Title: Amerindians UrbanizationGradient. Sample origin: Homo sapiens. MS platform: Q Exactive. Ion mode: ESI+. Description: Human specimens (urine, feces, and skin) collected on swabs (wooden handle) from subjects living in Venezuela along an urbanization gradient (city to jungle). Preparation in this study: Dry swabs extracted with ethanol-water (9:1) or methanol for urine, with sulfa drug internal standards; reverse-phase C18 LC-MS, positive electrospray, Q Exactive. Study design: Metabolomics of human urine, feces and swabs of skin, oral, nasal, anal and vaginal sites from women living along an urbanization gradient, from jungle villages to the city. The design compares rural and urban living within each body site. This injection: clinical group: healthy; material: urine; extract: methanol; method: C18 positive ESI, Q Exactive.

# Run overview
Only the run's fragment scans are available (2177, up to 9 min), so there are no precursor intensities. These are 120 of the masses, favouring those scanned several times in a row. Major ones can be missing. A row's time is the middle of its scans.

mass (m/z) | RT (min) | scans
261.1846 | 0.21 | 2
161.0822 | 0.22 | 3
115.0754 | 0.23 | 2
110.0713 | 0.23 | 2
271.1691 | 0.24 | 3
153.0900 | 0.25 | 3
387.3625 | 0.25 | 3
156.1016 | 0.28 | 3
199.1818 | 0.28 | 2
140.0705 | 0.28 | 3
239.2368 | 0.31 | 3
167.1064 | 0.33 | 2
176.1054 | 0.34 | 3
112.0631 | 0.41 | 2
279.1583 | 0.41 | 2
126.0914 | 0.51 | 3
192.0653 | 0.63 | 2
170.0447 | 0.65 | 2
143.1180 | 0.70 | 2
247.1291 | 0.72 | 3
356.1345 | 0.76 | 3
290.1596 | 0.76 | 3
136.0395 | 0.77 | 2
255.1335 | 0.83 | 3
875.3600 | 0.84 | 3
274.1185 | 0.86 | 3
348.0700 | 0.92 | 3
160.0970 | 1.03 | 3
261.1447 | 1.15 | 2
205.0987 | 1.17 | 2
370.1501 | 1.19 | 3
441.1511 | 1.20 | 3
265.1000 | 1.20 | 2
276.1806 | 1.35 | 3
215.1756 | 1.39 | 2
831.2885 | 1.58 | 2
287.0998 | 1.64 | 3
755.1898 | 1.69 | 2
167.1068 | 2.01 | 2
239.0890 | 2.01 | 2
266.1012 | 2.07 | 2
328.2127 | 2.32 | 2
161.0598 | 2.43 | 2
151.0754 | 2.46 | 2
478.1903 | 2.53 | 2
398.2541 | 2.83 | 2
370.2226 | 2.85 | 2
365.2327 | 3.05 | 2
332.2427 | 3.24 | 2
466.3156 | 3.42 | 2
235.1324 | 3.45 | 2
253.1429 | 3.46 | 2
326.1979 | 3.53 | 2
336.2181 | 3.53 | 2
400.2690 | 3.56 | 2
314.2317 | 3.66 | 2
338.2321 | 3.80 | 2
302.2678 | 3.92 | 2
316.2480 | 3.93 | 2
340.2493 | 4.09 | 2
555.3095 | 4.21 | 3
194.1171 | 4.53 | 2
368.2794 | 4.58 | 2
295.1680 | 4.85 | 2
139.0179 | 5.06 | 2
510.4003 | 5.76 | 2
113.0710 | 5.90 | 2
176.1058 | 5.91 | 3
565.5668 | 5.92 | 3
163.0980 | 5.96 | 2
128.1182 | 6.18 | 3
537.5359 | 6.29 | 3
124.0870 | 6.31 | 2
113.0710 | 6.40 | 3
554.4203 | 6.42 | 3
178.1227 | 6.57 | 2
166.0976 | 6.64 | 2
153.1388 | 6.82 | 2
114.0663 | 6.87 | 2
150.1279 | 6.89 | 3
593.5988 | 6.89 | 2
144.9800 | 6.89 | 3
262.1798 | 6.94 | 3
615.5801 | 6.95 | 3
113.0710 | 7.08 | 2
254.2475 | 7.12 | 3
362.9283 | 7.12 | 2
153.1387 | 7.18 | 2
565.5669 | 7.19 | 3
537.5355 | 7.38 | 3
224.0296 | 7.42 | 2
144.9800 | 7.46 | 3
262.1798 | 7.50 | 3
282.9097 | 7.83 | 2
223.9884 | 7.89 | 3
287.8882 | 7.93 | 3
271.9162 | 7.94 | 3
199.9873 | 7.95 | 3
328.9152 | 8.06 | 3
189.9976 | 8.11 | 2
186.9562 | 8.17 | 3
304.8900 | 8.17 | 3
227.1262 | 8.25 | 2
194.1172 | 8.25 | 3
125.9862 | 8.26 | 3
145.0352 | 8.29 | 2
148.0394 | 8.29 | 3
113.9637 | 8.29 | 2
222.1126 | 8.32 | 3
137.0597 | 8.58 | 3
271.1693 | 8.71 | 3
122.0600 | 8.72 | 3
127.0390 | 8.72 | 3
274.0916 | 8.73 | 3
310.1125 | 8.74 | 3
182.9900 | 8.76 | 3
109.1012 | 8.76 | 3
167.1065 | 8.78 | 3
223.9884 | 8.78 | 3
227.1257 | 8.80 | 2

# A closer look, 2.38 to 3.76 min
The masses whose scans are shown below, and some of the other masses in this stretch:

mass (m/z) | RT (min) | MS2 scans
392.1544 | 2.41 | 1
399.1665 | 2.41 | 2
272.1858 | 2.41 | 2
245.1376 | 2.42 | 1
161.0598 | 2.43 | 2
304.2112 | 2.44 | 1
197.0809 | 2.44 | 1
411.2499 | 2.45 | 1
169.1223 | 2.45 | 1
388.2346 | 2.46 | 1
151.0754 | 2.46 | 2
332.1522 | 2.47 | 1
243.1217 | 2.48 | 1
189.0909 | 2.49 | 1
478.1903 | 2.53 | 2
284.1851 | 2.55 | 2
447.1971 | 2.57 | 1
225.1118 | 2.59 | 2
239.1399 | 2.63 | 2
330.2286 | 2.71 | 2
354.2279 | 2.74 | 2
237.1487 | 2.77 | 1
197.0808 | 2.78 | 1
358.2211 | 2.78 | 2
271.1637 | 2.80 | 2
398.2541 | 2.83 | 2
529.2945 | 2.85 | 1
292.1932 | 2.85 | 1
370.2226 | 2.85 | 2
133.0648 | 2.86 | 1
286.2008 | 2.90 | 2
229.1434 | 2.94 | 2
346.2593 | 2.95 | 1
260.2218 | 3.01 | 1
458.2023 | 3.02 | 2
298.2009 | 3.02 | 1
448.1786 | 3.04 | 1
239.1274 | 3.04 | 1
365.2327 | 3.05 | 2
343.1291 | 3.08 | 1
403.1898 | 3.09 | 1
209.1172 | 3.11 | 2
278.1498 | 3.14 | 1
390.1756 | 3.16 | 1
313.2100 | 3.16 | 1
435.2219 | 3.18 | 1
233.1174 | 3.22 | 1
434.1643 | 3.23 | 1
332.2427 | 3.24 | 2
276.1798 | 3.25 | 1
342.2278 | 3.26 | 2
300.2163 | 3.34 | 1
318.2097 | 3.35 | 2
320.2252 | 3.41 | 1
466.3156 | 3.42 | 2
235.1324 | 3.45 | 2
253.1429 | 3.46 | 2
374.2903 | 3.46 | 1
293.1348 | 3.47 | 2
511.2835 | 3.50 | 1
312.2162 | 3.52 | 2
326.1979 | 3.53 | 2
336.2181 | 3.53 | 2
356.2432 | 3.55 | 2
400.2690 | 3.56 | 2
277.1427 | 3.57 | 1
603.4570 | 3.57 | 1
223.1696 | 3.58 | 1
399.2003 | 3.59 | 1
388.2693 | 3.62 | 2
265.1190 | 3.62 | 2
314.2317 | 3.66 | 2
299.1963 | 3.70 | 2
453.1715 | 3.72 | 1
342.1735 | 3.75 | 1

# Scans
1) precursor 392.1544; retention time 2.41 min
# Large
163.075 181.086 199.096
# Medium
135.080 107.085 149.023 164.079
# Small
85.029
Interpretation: Fragments: 181.086 C10H13O3+, 163.075 C10H11O2+. Ion C16H26NO10+, likely [M+NH4]+ of C16H22O10; structure open. (p = 0.99).
Possible structures for C16H22O10 [M+NH4]+ (probability): CC(=CC1C(C(=O)OC2OC(C(=O)O)C(O)C(O)C2O)C1(C)C)C(=O)O 0.13 | none of these 0.87

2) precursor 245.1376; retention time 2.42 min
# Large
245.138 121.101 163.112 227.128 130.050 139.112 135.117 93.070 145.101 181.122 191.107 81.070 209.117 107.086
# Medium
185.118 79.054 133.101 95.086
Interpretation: Formula C12H20O5 ([M+H]+), rings plus double bonds: 3. No structure assigned.

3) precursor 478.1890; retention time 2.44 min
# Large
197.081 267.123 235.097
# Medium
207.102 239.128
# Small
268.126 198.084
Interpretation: Assigned product ions: 267.123 C14H19O5+, 239.128 C13H19O4+, 235.097 C13H15O4+, 207.102 C12H15O3+, 197.081 C10H13O4+. Ion C20H32NO12+, likely [M+NH4]+ of C20H28O12; structure open. (p = 0.95)

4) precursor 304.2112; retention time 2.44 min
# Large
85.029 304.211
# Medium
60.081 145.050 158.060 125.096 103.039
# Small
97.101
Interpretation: acylcarnitine; CAR 8:0;O; C15H29NO5; [M+H]+. The places of the oxygens and of any double bond are not determined.

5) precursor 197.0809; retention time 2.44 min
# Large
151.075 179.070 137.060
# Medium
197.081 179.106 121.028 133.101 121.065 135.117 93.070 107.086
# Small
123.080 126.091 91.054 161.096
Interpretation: Fragments: 179.070 C10H11O3+, 151.075 C9H11O2+, 137.060 C8H9O2+. Ion formula C10H13O4+; adduct and structure open. (p = 1.00)

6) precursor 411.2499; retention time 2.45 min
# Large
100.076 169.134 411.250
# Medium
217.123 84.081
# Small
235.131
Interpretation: Tentative composition C21H35N2O6+. (p = 0.53)

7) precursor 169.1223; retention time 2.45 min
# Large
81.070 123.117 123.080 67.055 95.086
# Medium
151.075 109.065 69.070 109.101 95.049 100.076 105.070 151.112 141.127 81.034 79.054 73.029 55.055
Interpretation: Fragment formulas: 123.117 C9H15+, 81.070 C6H9+. Ion formula C10H17O2+; adduct and structure open. (p = 1.00)

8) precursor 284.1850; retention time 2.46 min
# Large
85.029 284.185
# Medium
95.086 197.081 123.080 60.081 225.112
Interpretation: [M+H]+ of CAR 8:2, C15H25NO4 (rule-based lipid annotation).

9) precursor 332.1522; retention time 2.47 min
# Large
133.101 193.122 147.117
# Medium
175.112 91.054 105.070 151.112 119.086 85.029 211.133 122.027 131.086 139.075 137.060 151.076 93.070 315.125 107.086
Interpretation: Ion formula C15H26NO5S+; adduct and structure open. (p = 0.99)

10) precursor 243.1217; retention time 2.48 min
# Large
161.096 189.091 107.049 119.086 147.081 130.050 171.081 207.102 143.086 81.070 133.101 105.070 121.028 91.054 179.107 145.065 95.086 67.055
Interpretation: Assigned ions: 189.091 C12H13O2+, 171.081 C12H11O+, 161.096 C11H13O+, 147.081 C10H11O+, 119.086 C9H11+, 107.049 C7H7O+. Ion C12H19O5+, likely [M+H]+ of C12H18O5; structure open. (p = 0.96)

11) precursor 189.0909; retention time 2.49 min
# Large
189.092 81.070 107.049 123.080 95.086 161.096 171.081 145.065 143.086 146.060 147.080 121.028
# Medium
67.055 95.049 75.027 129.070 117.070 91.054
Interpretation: Fragments: 123.080 C8H11O+, 107.049 C7H7O+, 81.070 C6H9+. Precursor ion composition C12H13O2+; no structure assigned.

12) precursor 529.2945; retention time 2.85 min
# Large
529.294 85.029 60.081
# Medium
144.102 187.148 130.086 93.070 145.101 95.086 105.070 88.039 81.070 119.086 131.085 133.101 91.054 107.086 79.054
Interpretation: Low-mass fragments fit 144.102 C7H14NO2+, 130.086 C6H12NO2+, 93.070 C7H9+, 85.029 C4H5O2+, 60.081 C3H10N+. Possible markers: 85.029 (the acylcarnitine marker). Candidate ion formulas, none certain: C26H45N2O7S+ 0.56. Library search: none.

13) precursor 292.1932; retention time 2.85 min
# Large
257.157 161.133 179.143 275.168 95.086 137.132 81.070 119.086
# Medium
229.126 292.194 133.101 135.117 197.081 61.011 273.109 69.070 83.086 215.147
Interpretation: Neutral losses: NH3 to 275.168, H2O + NH3 to 257.157. Low-mass fragments fit 83.086 C6H11+, 81.070 C6H9+, 69.070 C5H9+. Candidate ion formulas, none certain: C14H30NO3S+ 0.47. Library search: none.

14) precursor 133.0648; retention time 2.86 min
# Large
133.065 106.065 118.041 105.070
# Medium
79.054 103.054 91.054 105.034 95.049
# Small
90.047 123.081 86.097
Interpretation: Neutral losses: CO to 105.070, C2H4 to 105.034, CH2O to 103.054, C2H2O to 91.054. Fragments: 105.070 C8H9+, 105.034 C7H5O+, 103.054 C8H7+, 95.049 C6H7O+, 91.054 C7H7+, 79.054 C6H7+. Ion formula C9H9O+; adduct and structure open. Possibly formed in the source. (p = 1.00)

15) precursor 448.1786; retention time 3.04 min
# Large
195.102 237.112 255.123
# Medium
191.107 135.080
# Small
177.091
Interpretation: Tentative composition C17H31NNaO11+. This ion alone may not settle the call. (p = 0.61)

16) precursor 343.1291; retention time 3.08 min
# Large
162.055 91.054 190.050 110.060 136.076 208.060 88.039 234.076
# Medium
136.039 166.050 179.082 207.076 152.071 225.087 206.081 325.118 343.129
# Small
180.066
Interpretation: Ion C18H19N2O5+, likely [M+H]+ of C18H18N2O5; structure open. (p = 0.99). Likely class: Carboxylic acids and derivatives.
Possible structures for C18H18N2O5 [M+H]+ (probability): Nc1c(O)cccc1C(=O)CC(NC(=O)Cc1ccccc1)C(=O)O (in silico) 0.14 | none of these 0.86

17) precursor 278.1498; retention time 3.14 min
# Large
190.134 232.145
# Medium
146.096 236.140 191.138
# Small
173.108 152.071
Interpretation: Fragments: 232.145 C13H18N3O+, 190.134 C11H16N3+. Ion C14H20N3O3+, likely [M+H]+ of C14H19N3O3; structure open. (p = 0.85)

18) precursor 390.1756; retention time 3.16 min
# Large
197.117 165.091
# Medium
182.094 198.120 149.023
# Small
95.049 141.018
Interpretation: Ion C17H28NO9+, likely [M+NH4]+ of C17H24O9; structure open. (p = 0.99)

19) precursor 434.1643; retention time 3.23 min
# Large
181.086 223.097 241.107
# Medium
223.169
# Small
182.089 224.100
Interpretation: Ion C18H28NO11+, likely [M+NH4]+ of C18H24O11; structure open. (p = 0.99)

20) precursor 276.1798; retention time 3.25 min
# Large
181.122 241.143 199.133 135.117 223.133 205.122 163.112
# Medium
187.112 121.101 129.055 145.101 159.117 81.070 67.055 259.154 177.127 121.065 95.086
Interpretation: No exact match. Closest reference: FA 13:1;O3 ([M+NH4]+ 278.1962), shifted by -2.0157 (-H2). Ion C13H26NO5+, neutral C13H22O5. The link is tentative.

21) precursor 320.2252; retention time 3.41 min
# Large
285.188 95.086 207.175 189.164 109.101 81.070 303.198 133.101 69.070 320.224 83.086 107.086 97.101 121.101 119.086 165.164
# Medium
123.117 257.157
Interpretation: Ion C16H34NO3S+, likely [M+NH4]+ of C16H30O3S; structure open. (p = 0.95)

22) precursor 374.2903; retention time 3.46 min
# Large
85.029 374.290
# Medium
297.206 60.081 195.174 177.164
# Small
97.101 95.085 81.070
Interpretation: Lipid: CAR 13:0;O (C20H39NO5, [M+H]+). Only the carbons, unsaturation and extra oxygens of the chain are known.

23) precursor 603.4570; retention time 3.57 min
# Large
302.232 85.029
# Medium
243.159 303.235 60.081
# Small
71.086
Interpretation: Ion formula C32H63N2O8+; adduct and structure open. (p = 0.97)

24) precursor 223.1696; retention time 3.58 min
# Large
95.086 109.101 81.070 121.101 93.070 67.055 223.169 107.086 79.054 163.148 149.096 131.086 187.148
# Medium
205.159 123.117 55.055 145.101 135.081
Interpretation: Assigned ions: 121.101 C9H13+, 109.101 C8H13+, 95.086 C7H11+, 93.070 C7H9+, 81.070 C6H9+, 67.055 C5H7+. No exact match. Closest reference: FA 20:3 ([M+H]+ 307.2632), shifted by -84.0939 (-C6H12). Ion C14H23O2+, neutral C14H22O2. Most simply C6H12 fewer (shorter chain), position undetermined. The link is tentative.

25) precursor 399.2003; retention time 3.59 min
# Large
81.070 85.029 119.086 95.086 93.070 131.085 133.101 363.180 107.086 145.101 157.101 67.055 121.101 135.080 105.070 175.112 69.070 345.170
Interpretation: Level 3: related to the [M+H]+ ion of Verrucarol, CC1=CC2OC3CC(O)C(C)(C2(CO)CC1)C31CO1, with +C5H8O4 (+132.0423 Da). So [M+H]+ of C20H30O8. The link is tentative.

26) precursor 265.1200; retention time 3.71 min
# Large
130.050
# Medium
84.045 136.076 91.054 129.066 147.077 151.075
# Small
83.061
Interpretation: Fragments: 136.076 C8H10NO+, 130.050 C5H8NO3+, 91.054 C7H7+, 84.045 C4H6NO+. Best structure, with high confidence: Phenylacetylglutamine, NC(=O)CCC(NC(=O)Cc1ccccc1)C(=O)O (C13H16N2O4, [M+H]+). (p = 0.96).
Possible structures for C13H16N2O4 [M+H]+ (probability): Phenylacetylglutamine, NC(=O)CCC(NC(=O)Cc1ccccc1)C(=O)O 0.96 | none of these 0.04

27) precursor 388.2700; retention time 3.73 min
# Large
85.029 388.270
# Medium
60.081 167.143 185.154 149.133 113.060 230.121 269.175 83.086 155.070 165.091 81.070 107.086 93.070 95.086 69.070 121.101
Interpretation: Fragments: 185.154 C11H21O2+, 167.143 C11H19O+, 149.133 C11H17+, 113.060 C6H9O2+, 85.029 C4H5O2+, 60.081 C3H10N+. acylcarnitine; CAR 13:1;O2; C20H37NO6; [M+H]+.

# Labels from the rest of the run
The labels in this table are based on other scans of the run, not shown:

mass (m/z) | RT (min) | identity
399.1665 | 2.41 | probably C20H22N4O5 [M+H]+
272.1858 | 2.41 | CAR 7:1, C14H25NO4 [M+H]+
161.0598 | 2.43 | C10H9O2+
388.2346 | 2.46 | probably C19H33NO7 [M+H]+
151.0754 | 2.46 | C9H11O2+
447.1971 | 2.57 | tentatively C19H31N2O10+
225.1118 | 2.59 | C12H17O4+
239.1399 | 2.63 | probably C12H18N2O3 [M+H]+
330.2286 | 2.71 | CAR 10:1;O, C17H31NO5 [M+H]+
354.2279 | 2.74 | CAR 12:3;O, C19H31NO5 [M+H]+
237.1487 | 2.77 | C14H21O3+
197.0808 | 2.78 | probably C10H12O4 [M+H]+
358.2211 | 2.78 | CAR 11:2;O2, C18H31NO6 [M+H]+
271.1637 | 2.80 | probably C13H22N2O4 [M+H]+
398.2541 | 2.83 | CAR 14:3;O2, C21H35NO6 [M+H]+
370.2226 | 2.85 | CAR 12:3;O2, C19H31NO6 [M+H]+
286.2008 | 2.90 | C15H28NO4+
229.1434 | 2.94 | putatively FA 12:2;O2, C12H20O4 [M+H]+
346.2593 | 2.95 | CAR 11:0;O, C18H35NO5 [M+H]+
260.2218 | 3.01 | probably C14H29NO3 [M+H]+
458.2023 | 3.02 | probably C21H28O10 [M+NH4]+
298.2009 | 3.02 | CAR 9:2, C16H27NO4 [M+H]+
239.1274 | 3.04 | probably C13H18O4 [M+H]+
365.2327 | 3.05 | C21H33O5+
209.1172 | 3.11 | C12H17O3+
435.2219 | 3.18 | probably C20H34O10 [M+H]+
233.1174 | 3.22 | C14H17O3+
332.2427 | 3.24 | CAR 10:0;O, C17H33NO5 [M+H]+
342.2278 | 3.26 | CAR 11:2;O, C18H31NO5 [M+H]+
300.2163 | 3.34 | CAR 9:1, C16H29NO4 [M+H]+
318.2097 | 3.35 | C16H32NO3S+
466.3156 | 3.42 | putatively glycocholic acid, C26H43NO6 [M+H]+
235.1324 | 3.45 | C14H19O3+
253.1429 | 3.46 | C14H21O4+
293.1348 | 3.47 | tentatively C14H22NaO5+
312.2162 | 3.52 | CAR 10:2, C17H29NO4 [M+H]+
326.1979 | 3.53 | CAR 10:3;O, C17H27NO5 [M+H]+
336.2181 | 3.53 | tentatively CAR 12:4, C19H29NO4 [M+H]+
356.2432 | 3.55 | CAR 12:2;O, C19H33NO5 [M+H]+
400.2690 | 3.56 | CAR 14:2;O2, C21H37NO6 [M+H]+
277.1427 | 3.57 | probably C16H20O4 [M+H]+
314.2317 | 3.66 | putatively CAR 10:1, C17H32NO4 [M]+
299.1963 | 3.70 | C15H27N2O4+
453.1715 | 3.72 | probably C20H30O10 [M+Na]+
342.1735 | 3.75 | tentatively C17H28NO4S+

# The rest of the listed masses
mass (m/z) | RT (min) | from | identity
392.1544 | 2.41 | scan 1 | probably C16H22O10 [M+NH4]+
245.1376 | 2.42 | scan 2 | probably C12H20O5 [M+H]+
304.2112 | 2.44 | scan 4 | CAR 8:0;O, C15H29NO5 [M+H]+
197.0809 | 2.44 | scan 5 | C10H13O4+
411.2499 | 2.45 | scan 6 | tentatively C21H35N2O6+
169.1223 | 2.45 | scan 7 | C10H17O2+
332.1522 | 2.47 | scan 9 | C15H26NO5S+
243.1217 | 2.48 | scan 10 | probably C12H18O5 [M+H]+
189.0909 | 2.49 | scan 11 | C12H13O2+
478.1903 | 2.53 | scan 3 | probably C20H28O12 [M+NH4]+
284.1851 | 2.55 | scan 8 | CAR 8:2, C15H25NO4 [M+H]+
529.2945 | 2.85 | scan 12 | unlabelled
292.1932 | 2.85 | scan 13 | unlabelled
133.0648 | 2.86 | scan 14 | C9H9O+
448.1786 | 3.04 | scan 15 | tentatively C17H31NNaO11+
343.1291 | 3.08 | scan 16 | probably C18H18N2O5 [M+H]+
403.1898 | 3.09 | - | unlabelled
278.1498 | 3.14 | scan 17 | probably C14H19N3O3 [M+H]+
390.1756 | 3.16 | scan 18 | probably C17H24O9 [M+NH4]+
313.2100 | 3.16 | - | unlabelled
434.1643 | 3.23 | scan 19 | probably C18H24O11 [M+NH4]+
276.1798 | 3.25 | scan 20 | probably C13H22O5 [M+NH4]+
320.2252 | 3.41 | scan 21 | probably C16H30O3S [M+NH4]+
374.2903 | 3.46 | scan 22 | CAR 13:0;O, C20H39NO5 [M+H]+
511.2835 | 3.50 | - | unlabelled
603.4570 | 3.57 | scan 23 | C32H63N2O8+
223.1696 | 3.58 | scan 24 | probably C14H22O2 [M+H]+
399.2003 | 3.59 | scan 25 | probably C20H30O8 [M+H]+
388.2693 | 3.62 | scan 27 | CAR 13:1;O2, C20H37NO6 [M+H]+
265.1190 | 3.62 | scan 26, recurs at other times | Phenylacetylglutamine, C13H16N2O4 [M+H]+ (perhaps background, or a peak's tail)